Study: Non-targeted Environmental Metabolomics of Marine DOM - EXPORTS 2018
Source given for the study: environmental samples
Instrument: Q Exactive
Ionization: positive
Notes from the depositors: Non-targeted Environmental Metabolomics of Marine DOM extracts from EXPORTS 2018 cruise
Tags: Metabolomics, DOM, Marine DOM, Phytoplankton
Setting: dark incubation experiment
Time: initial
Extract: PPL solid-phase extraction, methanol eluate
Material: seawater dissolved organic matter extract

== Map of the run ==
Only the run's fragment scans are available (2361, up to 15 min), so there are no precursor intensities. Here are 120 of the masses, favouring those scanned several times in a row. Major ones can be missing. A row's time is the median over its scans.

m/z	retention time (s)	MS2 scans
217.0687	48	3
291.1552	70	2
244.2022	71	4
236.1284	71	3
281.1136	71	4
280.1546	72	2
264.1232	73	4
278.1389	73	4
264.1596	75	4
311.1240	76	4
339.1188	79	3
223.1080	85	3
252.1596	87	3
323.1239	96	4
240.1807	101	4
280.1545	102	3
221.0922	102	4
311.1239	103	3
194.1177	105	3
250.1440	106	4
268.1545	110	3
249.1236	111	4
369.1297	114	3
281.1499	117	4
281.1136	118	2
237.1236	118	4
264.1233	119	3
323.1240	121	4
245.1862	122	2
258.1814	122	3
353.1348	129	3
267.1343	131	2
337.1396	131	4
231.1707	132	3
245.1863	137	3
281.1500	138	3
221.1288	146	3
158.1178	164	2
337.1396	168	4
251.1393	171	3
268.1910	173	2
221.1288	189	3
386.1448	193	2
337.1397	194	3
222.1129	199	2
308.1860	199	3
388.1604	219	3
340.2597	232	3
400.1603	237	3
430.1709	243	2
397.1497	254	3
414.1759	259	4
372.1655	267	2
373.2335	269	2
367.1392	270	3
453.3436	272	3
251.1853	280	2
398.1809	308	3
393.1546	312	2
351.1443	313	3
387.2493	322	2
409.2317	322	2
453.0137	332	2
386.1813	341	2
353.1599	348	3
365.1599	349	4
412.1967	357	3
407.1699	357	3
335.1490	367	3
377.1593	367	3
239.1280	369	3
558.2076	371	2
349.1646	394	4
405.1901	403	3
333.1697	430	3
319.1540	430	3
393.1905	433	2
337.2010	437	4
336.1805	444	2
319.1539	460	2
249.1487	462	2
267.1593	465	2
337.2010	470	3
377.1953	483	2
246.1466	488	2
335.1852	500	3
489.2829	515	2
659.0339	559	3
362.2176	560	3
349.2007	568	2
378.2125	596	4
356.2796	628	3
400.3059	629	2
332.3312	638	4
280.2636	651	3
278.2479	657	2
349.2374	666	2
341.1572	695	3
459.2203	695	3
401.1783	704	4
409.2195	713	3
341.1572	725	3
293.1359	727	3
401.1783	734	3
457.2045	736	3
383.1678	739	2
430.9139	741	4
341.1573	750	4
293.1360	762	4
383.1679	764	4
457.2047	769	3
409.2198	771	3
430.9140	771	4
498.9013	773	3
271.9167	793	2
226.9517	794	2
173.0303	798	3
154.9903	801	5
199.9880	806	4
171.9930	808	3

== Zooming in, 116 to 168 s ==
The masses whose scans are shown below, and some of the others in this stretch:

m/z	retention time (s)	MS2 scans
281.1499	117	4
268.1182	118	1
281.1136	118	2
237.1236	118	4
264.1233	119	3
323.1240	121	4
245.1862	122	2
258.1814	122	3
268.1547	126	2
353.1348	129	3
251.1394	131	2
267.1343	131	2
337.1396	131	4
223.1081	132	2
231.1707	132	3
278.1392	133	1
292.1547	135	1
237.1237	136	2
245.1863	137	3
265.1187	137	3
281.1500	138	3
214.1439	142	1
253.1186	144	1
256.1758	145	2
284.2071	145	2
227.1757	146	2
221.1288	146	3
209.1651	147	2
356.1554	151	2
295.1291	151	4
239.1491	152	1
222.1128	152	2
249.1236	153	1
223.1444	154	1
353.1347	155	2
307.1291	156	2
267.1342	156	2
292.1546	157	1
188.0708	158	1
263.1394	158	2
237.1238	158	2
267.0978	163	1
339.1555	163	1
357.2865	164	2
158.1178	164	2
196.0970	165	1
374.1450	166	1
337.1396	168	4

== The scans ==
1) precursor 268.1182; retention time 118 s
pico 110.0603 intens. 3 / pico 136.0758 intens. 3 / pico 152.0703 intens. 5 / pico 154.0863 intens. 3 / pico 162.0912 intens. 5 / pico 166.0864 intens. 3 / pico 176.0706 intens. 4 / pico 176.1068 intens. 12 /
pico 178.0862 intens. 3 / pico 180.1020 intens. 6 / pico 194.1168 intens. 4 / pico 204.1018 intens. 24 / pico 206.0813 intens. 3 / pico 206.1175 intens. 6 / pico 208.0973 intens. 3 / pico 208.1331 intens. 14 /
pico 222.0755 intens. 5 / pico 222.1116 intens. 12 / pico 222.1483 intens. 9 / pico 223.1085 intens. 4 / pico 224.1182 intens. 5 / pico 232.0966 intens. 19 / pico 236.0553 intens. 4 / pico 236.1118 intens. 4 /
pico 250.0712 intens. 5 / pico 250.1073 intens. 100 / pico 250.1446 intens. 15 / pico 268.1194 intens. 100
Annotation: Likely formula C13H17NO5 ([M+H]+, ion C13H18NO5+).
Peak assignments: 152.0703 C8H10NO2+; 162.0912 C10H12NO+; 176.0706 C10H10NO2+ (loss of C3H8O3); 176.1068 C11H14NO+ (loss of C2H4O4); 180.1020 C10H14NO2+ (loss of C3H4O3); 194.1168 C11H16NO2+ (loss of C2H2O3); 204.1018 C12H14NO2+ (loss of CH2O2 + H2O); 206.1175 C12H16NO2+ (loss of CH2O3); 222.0755 C11H12NO4+ (loss of C2H6O); 222.1116 C12H16NO3+ (loss of CH2O2); 232.0966 C13H14NO3+ (loss of 2 H2O); 250.1073 C13H16NO4+ (loss of H2O); 268.1194 precursor

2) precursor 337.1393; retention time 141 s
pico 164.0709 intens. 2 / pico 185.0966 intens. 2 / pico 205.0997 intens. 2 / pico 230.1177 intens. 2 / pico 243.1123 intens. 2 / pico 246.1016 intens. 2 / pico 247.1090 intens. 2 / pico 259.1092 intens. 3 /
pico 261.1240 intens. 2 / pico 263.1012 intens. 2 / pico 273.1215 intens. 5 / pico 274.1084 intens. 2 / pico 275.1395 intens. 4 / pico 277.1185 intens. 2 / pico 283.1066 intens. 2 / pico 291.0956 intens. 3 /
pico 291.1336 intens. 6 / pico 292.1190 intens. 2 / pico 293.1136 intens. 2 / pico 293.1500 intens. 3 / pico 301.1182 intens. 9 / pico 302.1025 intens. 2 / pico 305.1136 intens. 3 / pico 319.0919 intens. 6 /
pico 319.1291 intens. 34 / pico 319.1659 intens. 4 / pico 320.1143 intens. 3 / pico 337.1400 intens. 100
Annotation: Best ion formula, uncertain: C16H21N2O6+.
Peak assignments: 164.0709 C9H10NO2+; 185.0966 C13H13O+; 230.1177 C14H16NO2+; 243.1123 C14H15N2O2+ (loss of C2H6O4); 261.1240 C14H17N2O3+ (loss of C2H4O3); 273.1215 C12H19NO6+•; 274.1084 C15H16NO4+ (loss of CH5NO2); 275.1395 C15H19N2O3+ (loss of CH2O3); 277.1185 C14H17N2O4+ (loss of C2H4O2); 291.1336 C15H19N2O4+ (loss of CH2O2); 292.1190 C15H18NO5+ (loss of CH3NO); 293.1136 C14H17N2O5+ (loss of C2H4O); 293.1500 C15H21N2O4+ (loss of CO2); 301.1182 C16H17N2O4+ (loss of 2 H2O); 302.1025 C16H16NO5+ (loss of H2O + NH3); 305.1136 C15H17N2O5+ (loss of CH4O); 319.1291 C16H19N2O5+ (loss of H2O); 337.1400 precursor

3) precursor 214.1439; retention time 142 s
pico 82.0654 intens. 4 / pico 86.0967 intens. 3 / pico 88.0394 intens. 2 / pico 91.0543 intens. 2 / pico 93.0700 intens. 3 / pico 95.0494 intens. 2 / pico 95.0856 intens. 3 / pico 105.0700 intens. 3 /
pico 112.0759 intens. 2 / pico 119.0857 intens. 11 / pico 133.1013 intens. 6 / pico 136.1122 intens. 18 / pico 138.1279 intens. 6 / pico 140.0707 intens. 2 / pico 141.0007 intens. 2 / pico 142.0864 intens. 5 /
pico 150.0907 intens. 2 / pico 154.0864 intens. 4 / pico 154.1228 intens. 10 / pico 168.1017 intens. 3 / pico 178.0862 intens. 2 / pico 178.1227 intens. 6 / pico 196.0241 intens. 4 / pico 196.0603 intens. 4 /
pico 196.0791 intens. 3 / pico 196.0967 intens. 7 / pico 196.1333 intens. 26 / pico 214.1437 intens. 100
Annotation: Ion formula C11H20NO3+; adduct and structure open.
Peak assignments: 82.0654 C5H8N+; 86.0967 C5H12N+; 88.0394 C3H6NO2+; 91.0543 C7H7+; 93.0700 C7H9+; 95.0494 C6H7O+; 95.0856 C7H11+; 105.0700 C8H9+; 112.0759 C6H10NO+; 119.0857 C9H11+; 133.1013 C10H13+; 136.1122 C9H14N+ (loss of C2H6O3); 138.1279 C9H16N+ (loss of C2H4O3); 140.0707 C7H10NO2+ (loss of C4H10O); 142.0864 C7H12NO2+ (loss of C4H8O); 150.0907 C9H12NO+; 154.0864 C8H12NO2+ (loss of C3H8O); 154.1228 C9H16NO+ (loss of C2H4O2); 168.1017 C9H14NO2+ (loss of C2H6O); 178.1227 C11H16NO+ (loss of 2 H2O); 196.1333 C11H18NO2+ (loss of H2O); 214.1437 precursor

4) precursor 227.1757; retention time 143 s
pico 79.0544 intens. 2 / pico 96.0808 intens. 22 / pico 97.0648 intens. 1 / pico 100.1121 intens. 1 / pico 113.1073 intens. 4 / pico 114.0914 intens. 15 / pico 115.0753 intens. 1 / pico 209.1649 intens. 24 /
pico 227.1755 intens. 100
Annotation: Ion formula C12H23N2O2+; adduct and structure open.
Peak assignments: 79.0544 C6H7+; 96.0808 C6H10N+; 113.1073 C6H13N2+; 114.0914 C6H12NO+; 115.0753 C6H11O2+; 209.1649 C12H21N2O+ (loss of H2O); 227.1755 precursor

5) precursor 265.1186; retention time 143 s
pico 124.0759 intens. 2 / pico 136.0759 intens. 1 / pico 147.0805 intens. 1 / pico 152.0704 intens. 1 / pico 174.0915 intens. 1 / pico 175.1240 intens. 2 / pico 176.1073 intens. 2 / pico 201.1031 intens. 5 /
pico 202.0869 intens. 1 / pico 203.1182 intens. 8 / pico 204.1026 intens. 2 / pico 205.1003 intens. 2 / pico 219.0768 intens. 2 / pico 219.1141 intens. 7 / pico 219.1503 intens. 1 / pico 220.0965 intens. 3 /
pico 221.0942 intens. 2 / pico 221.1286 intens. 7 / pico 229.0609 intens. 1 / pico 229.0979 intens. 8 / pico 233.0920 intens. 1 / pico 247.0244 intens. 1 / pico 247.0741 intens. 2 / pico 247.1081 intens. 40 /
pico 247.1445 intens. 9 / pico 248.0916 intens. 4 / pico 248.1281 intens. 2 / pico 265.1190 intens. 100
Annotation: Ion formula C13H17N2O4+; adduct and structure open.
Peak assignments: 176.1073 C11H14NO+ (loss of C2H3NO3); 201.1031 C12H13N2O+ (loss of CH2O2 + H2O); 203.1182 C12H15N2O+ (loss of CH2O3); 204.1026 C12H14NO2+ (loss of CH3NO2); 219.0768 C11H11N2O3+ (loss of C2H6O); 220.0965 C12H14NO3+ (loss of CH3NO); 221.1286 C12H17N2O2+ (loss of CO2); 229.0979 C13H13N2O2+ (loss of 2 H2O); 247.1081 C13H15N2O3+ (loss of H2O); 248.0916 C13H14NO4+ (loss of NH3); 265.1190 precursor

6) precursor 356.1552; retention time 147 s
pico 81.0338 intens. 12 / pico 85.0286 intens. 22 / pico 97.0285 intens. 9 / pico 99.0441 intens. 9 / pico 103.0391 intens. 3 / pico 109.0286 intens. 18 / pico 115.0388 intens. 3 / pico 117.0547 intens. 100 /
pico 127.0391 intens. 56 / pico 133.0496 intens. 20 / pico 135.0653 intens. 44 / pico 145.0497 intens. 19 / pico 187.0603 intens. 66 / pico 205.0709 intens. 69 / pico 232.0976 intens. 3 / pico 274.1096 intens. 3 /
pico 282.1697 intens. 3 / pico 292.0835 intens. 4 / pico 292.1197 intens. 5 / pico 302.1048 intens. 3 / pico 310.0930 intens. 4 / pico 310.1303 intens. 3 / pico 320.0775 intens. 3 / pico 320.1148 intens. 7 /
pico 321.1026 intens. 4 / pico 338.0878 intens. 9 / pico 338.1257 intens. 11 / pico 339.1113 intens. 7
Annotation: Likely formula C13H22O10 ([M+NH4]+, ion C13H26NO10+). Class: Glycerolipids.
Peak assignments: 81.0338 C5H5O+; 85.0286 C4H5O2+; 97.0285 C5H5O2+; 99.0441 C5H7O2+; 109.0286 C6H5O2+; 117.0547 C5H9O3+; 127.0391 C6H7O3+; 133.0496 C5H9O4+; 135.0653 C5H11O4+; 145.0497 C6H9O4+; 187.0603 C8H11O5+; 205.0709 C8H13O6+

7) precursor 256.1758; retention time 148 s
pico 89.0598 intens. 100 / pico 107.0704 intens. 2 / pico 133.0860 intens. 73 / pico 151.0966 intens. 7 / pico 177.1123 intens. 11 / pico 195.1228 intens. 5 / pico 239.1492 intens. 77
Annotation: pentaethylene glycol, OCCOCCOCCOCCOCCO; C10H22O6, [M+NH4]+. No standard was run. Class: Organooxygen compounds.
Peak assignments: 89.0598 C4H9O2+; 133.0860 C6H13O3+; 151.0966 C6H15O4+; 177.1123 C8H17O4+; 195.1228 C8H19O5+ (loss of C2H7NO); 239.1492 C10H23O6+ (loss of NH3)
Structure candidates for C10H22O6 [M+NH4]+, most likely first: pentaethylene glycol, OCCOCCOCCOCCOCCO, p=91%; not listed, p=9%

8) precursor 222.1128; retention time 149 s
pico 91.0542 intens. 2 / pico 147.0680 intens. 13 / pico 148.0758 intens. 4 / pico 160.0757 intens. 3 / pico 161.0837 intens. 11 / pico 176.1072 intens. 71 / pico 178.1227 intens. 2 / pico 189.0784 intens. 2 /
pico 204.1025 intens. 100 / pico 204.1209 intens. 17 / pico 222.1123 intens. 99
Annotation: Likely formula C12H15NO3 ([M+H]+, ion C12H16NO3+).
Peak assignments: 147.0680 C9H9NO+•; 161.0837 C10H11NO+•; 176.1072 C11H14NO+ (loss of CH2O2); 204.1025 C12H14NO2+ (loss of H2O); 222.1123 precursor

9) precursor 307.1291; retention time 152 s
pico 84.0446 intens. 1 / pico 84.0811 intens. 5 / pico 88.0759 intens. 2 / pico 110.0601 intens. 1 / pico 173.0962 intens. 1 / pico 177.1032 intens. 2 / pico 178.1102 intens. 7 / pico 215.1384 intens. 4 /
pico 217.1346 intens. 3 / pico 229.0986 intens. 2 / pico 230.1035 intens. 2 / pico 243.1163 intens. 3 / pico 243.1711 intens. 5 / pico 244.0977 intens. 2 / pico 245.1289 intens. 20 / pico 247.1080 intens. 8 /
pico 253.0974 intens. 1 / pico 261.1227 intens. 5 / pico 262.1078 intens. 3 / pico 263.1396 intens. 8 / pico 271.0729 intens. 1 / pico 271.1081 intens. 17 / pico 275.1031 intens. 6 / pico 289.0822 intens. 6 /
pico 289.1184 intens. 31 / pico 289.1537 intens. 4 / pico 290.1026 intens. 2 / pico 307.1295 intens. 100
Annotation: Ion formula C15H19N2O5+; adduct and structure open.
Peak assignments: 84.0811 C5H10N+; 88.0759 C4H10NO+; 110.0601 C6H8NO+; 173.0962 C12H13O+; 177.1032 C10H13N2O+; 178.1102 C10H14N2O+•; 217.1346 C13H17N2O+ (loss of C2H2O4); 244.0977 C14H14NO3+ (loss of CH5NO2); 245.1289 C14H17N2O2+ (loss of CH2O3); 247.1080 C13H15N2O3+ (loss of C2H4O2); 253.0974 C15H13N2O2+ (loss of 3 H2O); 261.1227 C14H17N2O3+ (loss of CH2O2); 262.1078 C14H16NO4+ (loss of CH3NO); 263.1396 C14H19N2O3+ (loss of CO2); 271.1081 C15H15N2O3+ (loss of 2 H2O); 275.1031 C14H15N2O4+ (loss of CH4O); 289.1184 C15H17N2O4+ (loss of H2O); 290.1026 C15H16NO5+ (loss of NH3); 307.1295 precursor

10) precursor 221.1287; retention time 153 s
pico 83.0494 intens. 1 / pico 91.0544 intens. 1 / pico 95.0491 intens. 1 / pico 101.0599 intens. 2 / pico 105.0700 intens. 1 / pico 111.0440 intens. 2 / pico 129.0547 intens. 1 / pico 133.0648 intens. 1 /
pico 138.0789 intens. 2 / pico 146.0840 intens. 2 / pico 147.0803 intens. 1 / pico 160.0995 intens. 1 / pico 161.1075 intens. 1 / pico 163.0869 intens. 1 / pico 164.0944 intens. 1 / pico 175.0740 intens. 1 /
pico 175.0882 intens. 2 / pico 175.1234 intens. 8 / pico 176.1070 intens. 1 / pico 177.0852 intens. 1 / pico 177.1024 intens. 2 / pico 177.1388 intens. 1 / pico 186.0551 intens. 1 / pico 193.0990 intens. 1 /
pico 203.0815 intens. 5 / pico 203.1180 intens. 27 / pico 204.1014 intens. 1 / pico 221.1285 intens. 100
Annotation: Ion formula C12H17N2O2+; adduct and structure open.
Peak assignments: 101.0599 C5H9O2+; 111.0440 C6H7O2+; 175.1234 C11H15N2+ (loss of CH2O2); 176.1070 C11H14NO+ (loss of CH3NO); 177.1024 C10H13N2O+ (loss of C2H4O); 177.1388 C11H17N2+ (loss of CO2); 203.1180 C12H15N2O+ (loss of H2O); 221.1285 precursor

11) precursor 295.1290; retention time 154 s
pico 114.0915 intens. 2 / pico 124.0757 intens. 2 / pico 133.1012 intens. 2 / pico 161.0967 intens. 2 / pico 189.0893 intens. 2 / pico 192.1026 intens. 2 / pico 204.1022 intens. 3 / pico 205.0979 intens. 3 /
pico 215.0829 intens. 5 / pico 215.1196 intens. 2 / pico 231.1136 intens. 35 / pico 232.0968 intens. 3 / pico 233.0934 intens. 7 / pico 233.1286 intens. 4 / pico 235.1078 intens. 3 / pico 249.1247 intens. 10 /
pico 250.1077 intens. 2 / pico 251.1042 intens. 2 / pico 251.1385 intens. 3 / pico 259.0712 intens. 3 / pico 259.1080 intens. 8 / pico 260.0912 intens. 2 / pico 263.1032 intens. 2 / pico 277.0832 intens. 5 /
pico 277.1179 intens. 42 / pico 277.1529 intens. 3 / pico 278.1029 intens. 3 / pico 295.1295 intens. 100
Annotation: Ion formula C14H19N2O5+; adduct and structure open.
Peak assignments: 114.0915 C6H12NO+; 124.0757 C7H10NO+; 192.1026 C11H14NO2+; 204.1022 C12H14NO2+ (loss of C2H5NO3); 205.0979 C11H13N2O2+ (loss of C3H6O3); 231.1136 C13H15N2O2+ (loss of CH2O2 + H2O); 232.0968 C13H14NO3+ (loss of CH5NO2); 233.1286 C13H17N2O2+ (loss of CH2O3); 235.1078 C12H15N2O3+ (loss of C2H4O2); 250.1077 C13H16NO4+ (loss of CH3NO); 251.1385 C13H19N2O3+ (loss of CO2); 259.1080 C14H15N2O3+ (loss of 2 H2O); 260.0912 C14H14NO4+ (loss of H2O + NH3); 263.1032 C13H15N2O4+ (loss of CH4O); 277.1179 C14H17N2O4+ (loss of H2O); 278.1029 C14H16NO5+ (loss of NH3); 295.1295 precursor

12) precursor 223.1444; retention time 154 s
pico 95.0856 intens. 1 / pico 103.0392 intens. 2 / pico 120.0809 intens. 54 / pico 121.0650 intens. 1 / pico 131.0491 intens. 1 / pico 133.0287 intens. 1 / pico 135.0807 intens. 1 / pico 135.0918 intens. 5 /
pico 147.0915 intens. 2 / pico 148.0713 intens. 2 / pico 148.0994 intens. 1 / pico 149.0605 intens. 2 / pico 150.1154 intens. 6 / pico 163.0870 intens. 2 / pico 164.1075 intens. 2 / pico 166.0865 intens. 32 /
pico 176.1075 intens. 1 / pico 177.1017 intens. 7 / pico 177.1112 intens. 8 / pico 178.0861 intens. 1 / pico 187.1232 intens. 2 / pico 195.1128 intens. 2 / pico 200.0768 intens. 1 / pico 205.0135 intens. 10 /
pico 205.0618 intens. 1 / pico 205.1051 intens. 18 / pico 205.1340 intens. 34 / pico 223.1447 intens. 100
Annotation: Ion formula C12H19N2O2+; adduct and structure open.
Peak assignments: 120.0809 C8H10N+; 135.0918 C8H11N2+ (loss of C4H8O2); 150.1154 C9H14N2+•; 166.0865 C9H12NO2+ (loss of C3H7N); 177.1017 C10H13N2O+ (loss of C2H6O); 187.1232 C12H15N2+ (loss of 2 H2O); 205.1340 C12H17N2O+ (loss of H2O); 223.1447 precursor

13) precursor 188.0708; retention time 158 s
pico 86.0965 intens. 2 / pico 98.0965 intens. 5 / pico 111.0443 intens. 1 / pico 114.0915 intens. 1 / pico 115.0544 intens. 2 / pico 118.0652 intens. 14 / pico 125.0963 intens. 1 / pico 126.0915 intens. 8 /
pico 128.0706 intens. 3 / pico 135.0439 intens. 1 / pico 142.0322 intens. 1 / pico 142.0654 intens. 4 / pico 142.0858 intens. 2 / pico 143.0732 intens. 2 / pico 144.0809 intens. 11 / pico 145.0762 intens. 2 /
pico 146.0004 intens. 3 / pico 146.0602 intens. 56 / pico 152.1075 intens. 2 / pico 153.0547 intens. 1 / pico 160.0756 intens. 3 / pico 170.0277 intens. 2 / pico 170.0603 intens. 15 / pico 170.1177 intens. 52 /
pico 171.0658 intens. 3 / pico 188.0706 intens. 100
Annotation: Ion formula C11H10NO2+; adduct and structure open.
Peak assignments: 118.0652 C8H8N+ (loss of C3H2O2); 142.0654 C10H8N+ (loss of CH2O2); 144.0809 C10H10N+ (loss of CO2); 146.0602 C9H8NO+ (loss of C2H2O); 160.0756 C10H10NO+ (loss of CO); 170.0603 C11H8NO+ (loss of H2O); 188.0706 precursor

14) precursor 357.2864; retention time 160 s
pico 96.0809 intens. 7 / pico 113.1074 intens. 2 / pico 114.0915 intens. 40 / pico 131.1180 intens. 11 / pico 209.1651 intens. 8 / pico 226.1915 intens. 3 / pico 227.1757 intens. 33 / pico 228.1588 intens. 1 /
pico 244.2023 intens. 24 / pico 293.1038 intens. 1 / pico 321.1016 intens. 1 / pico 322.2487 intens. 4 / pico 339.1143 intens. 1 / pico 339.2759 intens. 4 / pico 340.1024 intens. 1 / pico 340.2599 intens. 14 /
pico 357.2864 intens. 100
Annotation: Likely formula C18H36N4O3 ([M+H]+, ion C18H37N4O3+).
Peak assignments: 96.0809 C6H10N+; 113.1074 C6H13N2+; 114.0915 C6H12NO+; 131.1180 C6H15N2O+; 209.1651 C12H21N2O+; 226.1915 C12H24N3O+; 227.1757 C12H23N2O2+; 244.2023 C12H26N3O2+; 322.2487 C18H32N3O2+ (loss of H2O + NH3); 339.2759 C18H35N4O2+ (loss of H2O); 340.2599 C18H34N3O3+ (loss of NH3); 357.2864 precursor
Structure candidates for C18H36N4O3 [M+H]+, most likely first: NCCCCCC(=O)NCCCCCC(=O)NCCCCCC(N)=O (in silico), p=21%; not listed, p=79%

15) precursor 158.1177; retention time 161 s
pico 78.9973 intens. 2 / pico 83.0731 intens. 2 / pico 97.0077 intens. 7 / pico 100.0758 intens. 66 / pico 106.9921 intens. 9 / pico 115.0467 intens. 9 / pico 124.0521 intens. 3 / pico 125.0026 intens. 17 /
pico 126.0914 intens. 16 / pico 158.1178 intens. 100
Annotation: Ion formula C8H16NO2+; adduct and structure open.
Peak assignments: 100.0758 C5H10NO+ (loss of C3H6O); 126.0914 C7H12NO+ (loss of CH4O); 158.1178 precursor

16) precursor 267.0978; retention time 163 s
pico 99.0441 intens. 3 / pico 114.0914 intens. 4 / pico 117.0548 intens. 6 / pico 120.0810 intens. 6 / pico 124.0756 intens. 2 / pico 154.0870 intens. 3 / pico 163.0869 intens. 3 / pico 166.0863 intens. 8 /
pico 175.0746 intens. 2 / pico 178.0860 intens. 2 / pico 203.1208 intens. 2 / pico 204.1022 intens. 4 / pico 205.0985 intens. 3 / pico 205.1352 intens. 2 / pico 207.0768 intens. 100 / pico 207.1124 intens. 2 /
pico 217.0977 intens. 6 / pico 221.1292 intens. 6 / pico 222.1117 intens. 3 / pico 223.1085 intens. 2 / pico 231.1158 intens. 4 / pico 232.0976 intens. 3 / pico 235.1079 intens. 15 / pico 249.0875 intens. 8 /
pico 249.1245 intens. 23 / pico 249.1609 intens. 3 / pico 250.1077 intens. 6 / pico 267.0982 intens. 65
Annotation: Likely formula C12H14N2O5 ([M+H]+, ion C12H15N2O5+).
Peak assignments: 117.0548 C5H9O3+; 120.0810 C8H10N+; 166.0863 C9H12NO2+; 207.0768 C10H11N2O3+ (loss of C2H4O2); 249.0875 C12H13N2O4+ (loss of H2O); 267.0982 precursor

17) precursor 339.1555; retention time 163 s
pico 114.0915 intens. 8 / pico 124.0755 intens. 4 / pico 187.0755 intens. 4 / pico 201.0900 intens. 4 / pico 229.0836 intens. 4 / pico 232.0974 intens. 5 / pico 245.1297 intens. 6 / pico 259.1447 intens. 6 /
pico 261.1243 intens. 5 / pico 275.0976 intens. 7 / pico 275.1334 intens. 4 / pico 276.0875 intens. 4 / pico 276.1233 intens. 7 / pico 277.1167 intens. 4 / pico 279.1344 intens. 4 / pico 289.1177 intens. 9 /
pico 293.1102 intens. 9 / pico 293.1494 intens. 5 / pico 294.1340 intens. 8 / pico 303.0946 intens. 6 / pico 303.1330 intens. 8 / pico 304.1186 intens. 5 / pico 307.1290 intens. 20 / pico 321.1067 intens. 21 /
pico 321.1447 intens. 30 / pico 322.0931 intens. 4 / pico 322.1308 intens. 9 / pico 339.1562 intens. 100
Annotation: Ion formula C16H23N2O6+; adduct and structure open.
Peak assignments: 114.0915 C6H12NO+; 124.0755 C7H10NO+; 187.0755 C12H11O2+; 232.0974 C13H14NO3+; 259.1447 C15H19N2O2+ (loss of CH4O4); 261.1243 C14H17N2O3+ (loss of C2H6O3); 276.0875 C14H14NO5+; 276.1233 C15H18NO4+ (loss of CH5NO2); 279.1344 C14H19N2O4+ (loss of C2H4O2); 289.1177 C15H17N2O4+; 293.1494 C15H21N2O4+ (loss of CH2O2); 294.1340 C15H20NO5+ (loss of CH3NO); 304.1186 C16H18NO5+ (loss of H2O + NH3); 307.1290 C15H19N2O5+ (loss of CH4O); 321.1447 C16H21N2O5+ (loss of H2O); 339.1562 precursor
Structure candidates for C16H22N2O6 [M+H]+, most likely first: Pyriferine b, C=C1CCC(OC)C(=O)C1=C(O)C1(C)NC(=O)CCC(N)C(=O)O1, p=13%; not listed, p=87%

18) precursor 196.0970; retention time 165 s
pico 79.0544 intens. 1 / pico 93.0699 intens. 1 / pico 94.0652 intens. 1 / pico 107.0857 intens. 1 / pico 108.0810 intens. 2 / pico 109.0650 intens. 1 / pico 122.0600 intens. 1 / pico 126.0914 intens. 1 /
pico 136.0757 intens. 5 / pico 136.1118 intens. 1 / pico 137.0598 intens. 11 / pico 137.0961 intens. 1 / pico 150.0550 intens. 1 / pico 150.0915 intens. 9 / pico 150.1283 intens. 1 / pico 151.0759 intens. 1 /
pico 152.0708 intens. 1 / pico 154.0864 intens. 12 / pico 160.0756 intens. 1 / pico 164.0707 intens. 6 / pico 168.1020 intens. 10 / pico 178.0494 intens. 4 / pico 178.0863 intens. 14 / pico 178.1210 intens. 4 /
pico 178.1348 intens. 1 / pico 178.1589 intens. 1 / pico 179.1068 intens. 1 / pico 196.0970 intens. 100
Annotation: Ion formula C10H14NO3+; adduct and structure open.
Peak assignments: 79.0544 C6H7+; 93.0699 C7H9+; 94.0652 C6H8N+; 107.0857 C8H11+ (loss of C2H3NO3); 108.0810 C7H10N+ (loss of C3H4O3); 109.0650 C7H9O+ (loss of C3H5NO2); 122.0600 C7H8NO+ (loss of C3H6O2); 126.0914 C7H12NO+ (loss of C3H2O2); 136.0757 C8H10NO+ (loss of C2H4O2); 137.0598 C8H9O2+ (loss of C2H5NO); 137.0961 C9H13O+ (loss of CHNO2); 150.0550 C8H8NO2+ (loss of C2H6O); 150.0915 C9H12NO+ (loss of CH2O2); 151.0759 C9H11O2+ (loss of CH3NO); 152.0708 C8H10NO2+ (loss of C2H4O); 154.0864 C8H12NO2+ (loss of C2H2O); 160.0756 C10H10NO+ (loss of 2 H2O); 164.0707 C9H10NO2+ (loss of CH4O); 168.1020 C9H14NO2+ (loss of CO); 178.0863 C10H12NO2+ (loss of H2O); 196.0970 precursor

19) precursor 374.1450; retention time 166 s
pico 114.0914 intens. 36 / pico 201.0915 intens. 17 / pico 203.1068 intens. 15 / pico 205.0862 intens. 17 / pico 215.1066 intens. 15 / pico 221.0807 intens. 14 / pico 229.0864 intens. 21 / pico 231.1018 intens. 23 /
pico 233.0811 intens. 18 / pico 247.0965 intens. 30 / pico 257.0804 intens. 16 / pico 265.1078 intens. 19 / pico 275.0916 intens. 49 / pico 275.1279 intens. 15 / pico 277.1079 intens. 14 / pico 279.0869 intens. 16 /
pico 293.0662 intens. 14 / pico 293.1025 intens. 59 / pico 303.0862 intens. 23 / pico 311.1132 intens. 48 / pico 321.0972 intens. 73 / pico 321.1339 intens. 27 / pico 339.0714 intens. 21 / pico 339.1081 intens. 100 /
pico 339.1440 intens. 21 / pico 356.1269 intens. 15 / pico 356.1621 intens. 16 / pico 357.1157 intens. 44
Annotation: Ion formula C16H24NO9+; adduct and structure open.
Peak assignments: 201.0915 C13H13O2+; 203.1068 C13H15O2+; 205.0862 C12H13O3+; 215.1066 C14H15O2+; 221.0807 C12H13O4+; 229.0864 C14H13O3+; 231.1018 C14H15O3+; 233.0811 C13H13O4+; 247.0965 C14H15O4+; 257.0804 C15H13O4+; 265.1078 C14H17O5+; 275.0916 C15H15O5+; 277.1079 C15H17O5+; 279.0869 C14H15O6+; 293.0662 C14H13O7+; 293.1025 C15H17O6+; 303.0862 C16H15O6+; 311.1132 C15H19O7+ (loss of CH5NO2); 321.0972 C16H17O7+ (loss of 2 H2O + NH3); 339.1081 C16H19O8+ (loss of H2O + NH3)

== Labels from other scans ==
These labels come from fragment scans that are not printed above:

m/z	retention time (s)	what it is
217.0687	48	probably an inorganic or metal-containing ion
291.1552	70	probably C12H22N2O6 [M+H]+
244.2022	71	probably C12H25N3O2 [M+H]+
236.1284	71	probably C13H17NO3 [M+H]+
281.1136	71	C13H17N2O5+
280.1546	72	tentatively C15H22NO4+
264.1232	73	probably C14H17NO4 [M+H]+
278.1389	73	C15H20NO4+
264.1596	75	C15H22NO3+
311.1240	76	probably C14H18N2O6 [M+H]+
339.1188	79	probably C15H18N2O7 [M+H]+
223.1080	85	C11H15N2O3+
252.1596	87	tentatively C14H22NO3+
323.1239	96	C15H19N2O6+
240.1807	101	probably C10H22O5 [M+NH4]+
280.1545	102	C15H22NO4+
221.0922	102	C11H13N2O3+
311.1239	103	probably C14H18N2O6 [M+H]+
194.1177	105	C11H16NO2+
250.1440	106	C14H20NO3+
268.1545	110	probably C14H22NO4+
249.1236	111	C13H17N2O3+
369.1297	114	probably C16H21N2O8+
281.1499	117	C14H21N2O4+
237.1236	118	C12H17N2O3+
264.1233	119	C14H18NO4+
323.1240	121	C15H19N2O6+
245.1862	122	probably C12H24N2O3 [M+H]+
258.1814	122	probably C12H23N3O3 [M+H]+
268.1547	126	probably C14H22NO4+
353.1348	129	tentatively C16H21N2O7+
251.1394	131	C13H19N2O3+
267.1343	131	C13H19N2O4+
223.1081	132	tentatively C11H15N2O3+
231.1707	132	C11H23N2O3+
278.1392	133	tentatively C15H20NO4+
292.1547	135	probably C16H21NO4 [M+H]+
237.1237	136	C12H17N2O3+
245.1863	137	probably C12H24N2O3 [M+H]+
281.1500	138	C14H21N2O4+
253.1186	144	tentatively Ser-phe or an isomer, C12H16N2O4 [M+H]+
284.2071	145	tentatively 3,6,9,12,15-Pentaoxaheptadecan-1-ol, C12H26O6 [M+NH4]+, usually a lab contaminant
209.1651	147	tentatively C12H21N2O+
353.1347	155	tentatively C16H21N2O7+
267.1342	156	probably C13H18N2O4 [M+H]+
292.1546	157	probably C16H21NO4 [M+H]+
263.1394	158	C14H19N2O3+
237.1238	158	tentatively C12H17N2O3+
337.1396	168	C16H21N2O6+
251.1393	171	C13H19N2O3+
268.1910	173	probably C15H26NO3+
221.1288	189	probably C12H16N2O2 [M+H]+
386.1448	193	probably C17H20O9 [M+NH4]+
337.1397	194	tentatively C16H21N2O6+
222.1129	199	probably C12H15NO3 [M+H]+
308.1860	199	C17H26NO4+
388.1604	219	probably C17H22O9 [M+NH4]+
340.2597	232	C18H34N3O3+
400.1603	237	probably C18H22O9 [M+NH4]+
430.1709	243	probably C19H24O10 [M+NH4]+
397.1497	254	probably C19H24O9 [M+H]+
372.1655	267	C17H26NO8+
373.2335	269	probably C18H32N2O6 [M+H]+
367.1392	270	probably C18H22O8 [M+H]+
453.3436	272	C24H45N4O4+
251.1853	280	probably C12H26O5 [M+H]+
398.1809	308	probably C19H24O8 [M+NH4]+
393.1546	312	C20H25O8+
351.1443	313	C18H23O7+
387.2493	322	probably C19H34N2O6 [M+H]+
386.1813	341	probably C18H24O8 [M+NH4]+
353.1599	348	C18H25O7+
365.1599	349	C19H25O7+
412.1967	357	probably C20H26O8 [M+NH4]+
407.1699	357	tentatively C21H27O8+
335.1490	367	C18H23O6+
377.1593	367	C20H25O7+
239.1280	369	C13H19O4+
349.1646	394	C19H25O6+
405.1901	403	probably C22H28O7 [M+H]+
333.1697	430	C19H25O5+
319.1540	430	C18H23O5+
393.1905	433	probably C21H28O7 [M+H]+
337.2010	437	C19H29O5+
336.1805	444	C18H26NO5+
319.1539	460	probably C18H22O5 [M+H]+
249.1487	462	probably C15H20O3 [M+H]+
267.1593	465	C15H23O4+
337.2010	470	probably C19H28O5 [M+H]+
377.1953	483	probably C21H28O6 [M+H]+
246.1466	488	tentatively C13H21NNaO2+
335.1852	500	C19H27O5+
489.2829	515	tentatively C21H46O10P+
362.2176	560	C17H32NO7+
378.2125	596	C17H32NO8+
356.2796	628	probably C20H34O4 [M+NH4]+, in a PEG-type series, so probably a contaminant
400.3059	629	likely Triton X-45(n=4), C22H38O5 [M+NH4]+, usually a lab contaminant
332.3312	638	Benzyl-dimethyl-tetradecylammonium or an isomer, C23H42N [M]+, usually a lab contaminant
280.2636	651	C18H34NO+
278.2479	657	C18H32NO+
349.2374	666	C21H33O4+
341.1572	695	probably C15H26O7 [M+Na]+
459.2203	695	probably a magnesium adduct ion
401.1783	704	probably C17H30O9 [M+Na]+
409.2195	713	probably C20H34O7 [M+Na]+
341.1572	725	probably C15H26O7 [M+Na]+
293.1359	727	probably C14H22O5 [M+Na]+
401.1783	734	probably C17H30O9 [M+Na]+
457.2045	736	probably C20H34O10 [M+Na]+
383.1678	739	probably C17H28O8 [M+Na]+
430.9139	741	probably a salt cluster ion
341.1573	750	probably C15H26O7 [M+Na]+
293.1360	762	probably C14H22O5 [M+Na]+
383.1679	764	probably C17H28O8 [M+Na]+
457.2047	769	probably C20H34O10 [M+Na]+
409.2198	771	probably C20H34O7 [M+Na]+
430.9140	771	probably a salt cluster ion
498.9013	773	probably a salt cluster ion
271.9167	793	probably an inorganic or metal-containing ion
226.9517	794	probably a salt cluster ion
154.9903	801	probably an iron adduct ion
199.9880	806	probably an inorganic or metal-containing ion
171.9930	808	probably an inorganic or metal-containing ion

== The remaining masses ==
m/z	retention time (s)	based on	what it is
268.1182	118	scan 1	probably C13H17NO5 [M+H]+
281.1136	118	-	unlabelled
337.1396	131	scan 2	tentatively C16H21N2O6+
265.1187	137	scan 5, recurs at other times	C13H17N2O4+ (perhaps background, or a peak's tail)
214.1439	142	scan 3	C11H20NO3+
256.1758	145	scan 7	pentaethylene glycol, C10H22O6 [M+NH4]+, usually a lab contaminant
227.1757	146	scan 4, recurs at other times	C12H23N2O2+ (perhaps background, or a peak's tail)
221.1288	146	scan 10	C12H17N2O2+
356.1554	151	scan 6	probably C13H22O10 [M+NH4]+
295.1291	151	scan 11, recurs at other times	C14H19N2O5+ (perhaps background, or a peak's tail)
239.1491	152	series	probably an ethoxylated polymer, in a series with steps of C2H4O
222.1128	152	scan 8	probably C12H15NO3 [M+H]+
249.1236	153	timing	probably [M+H-H2O]+ of the molecule that gives 267.1342 (C13H18N2O4)
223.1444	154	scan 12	C12H19N2O2+
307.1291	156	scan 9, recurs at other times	C15H19N2O5+ (perhaps background, or a peak's tail)
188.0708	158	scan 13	C11H10NO2+
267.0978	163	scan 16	probably C12H14N2O5 [M+H]+
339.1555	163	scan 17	C16H23N2O6+
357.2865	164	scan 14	probably C18H36N4O3 [M+H]+
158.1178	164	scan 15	C8H16NO2+
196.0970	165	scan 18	C10H14NO3+
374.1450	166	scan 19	C16H24NO9+
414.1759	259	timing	probably [M+NH4]+ of the molecule that gives 397.1497 (C19H24O9)
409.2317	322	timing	probably [M+Na]+ of the molecule that gives 387.2493 (C19H34N2O6)
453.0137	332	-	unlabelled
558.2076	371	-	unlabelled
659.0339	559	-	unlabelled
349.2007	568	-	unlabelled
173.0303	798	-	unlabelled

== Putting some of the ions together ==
- At 156 s, 2 masses probably come from one molecule, C13H18N2O4: 267.1342 [M+H]+ and 249.1236 [M+H-H2O]+.
- At 254 s, 2 masses probably come from one molecule, C19H24O9: 397.1497 [M+H]+ and 414.1759 [M+NH4]+.
- At 322 s, 2 masses probably come from one molecule, C19H34N2O6: 387.2493 [M+H]+ and 409.2317 [M+Na]+.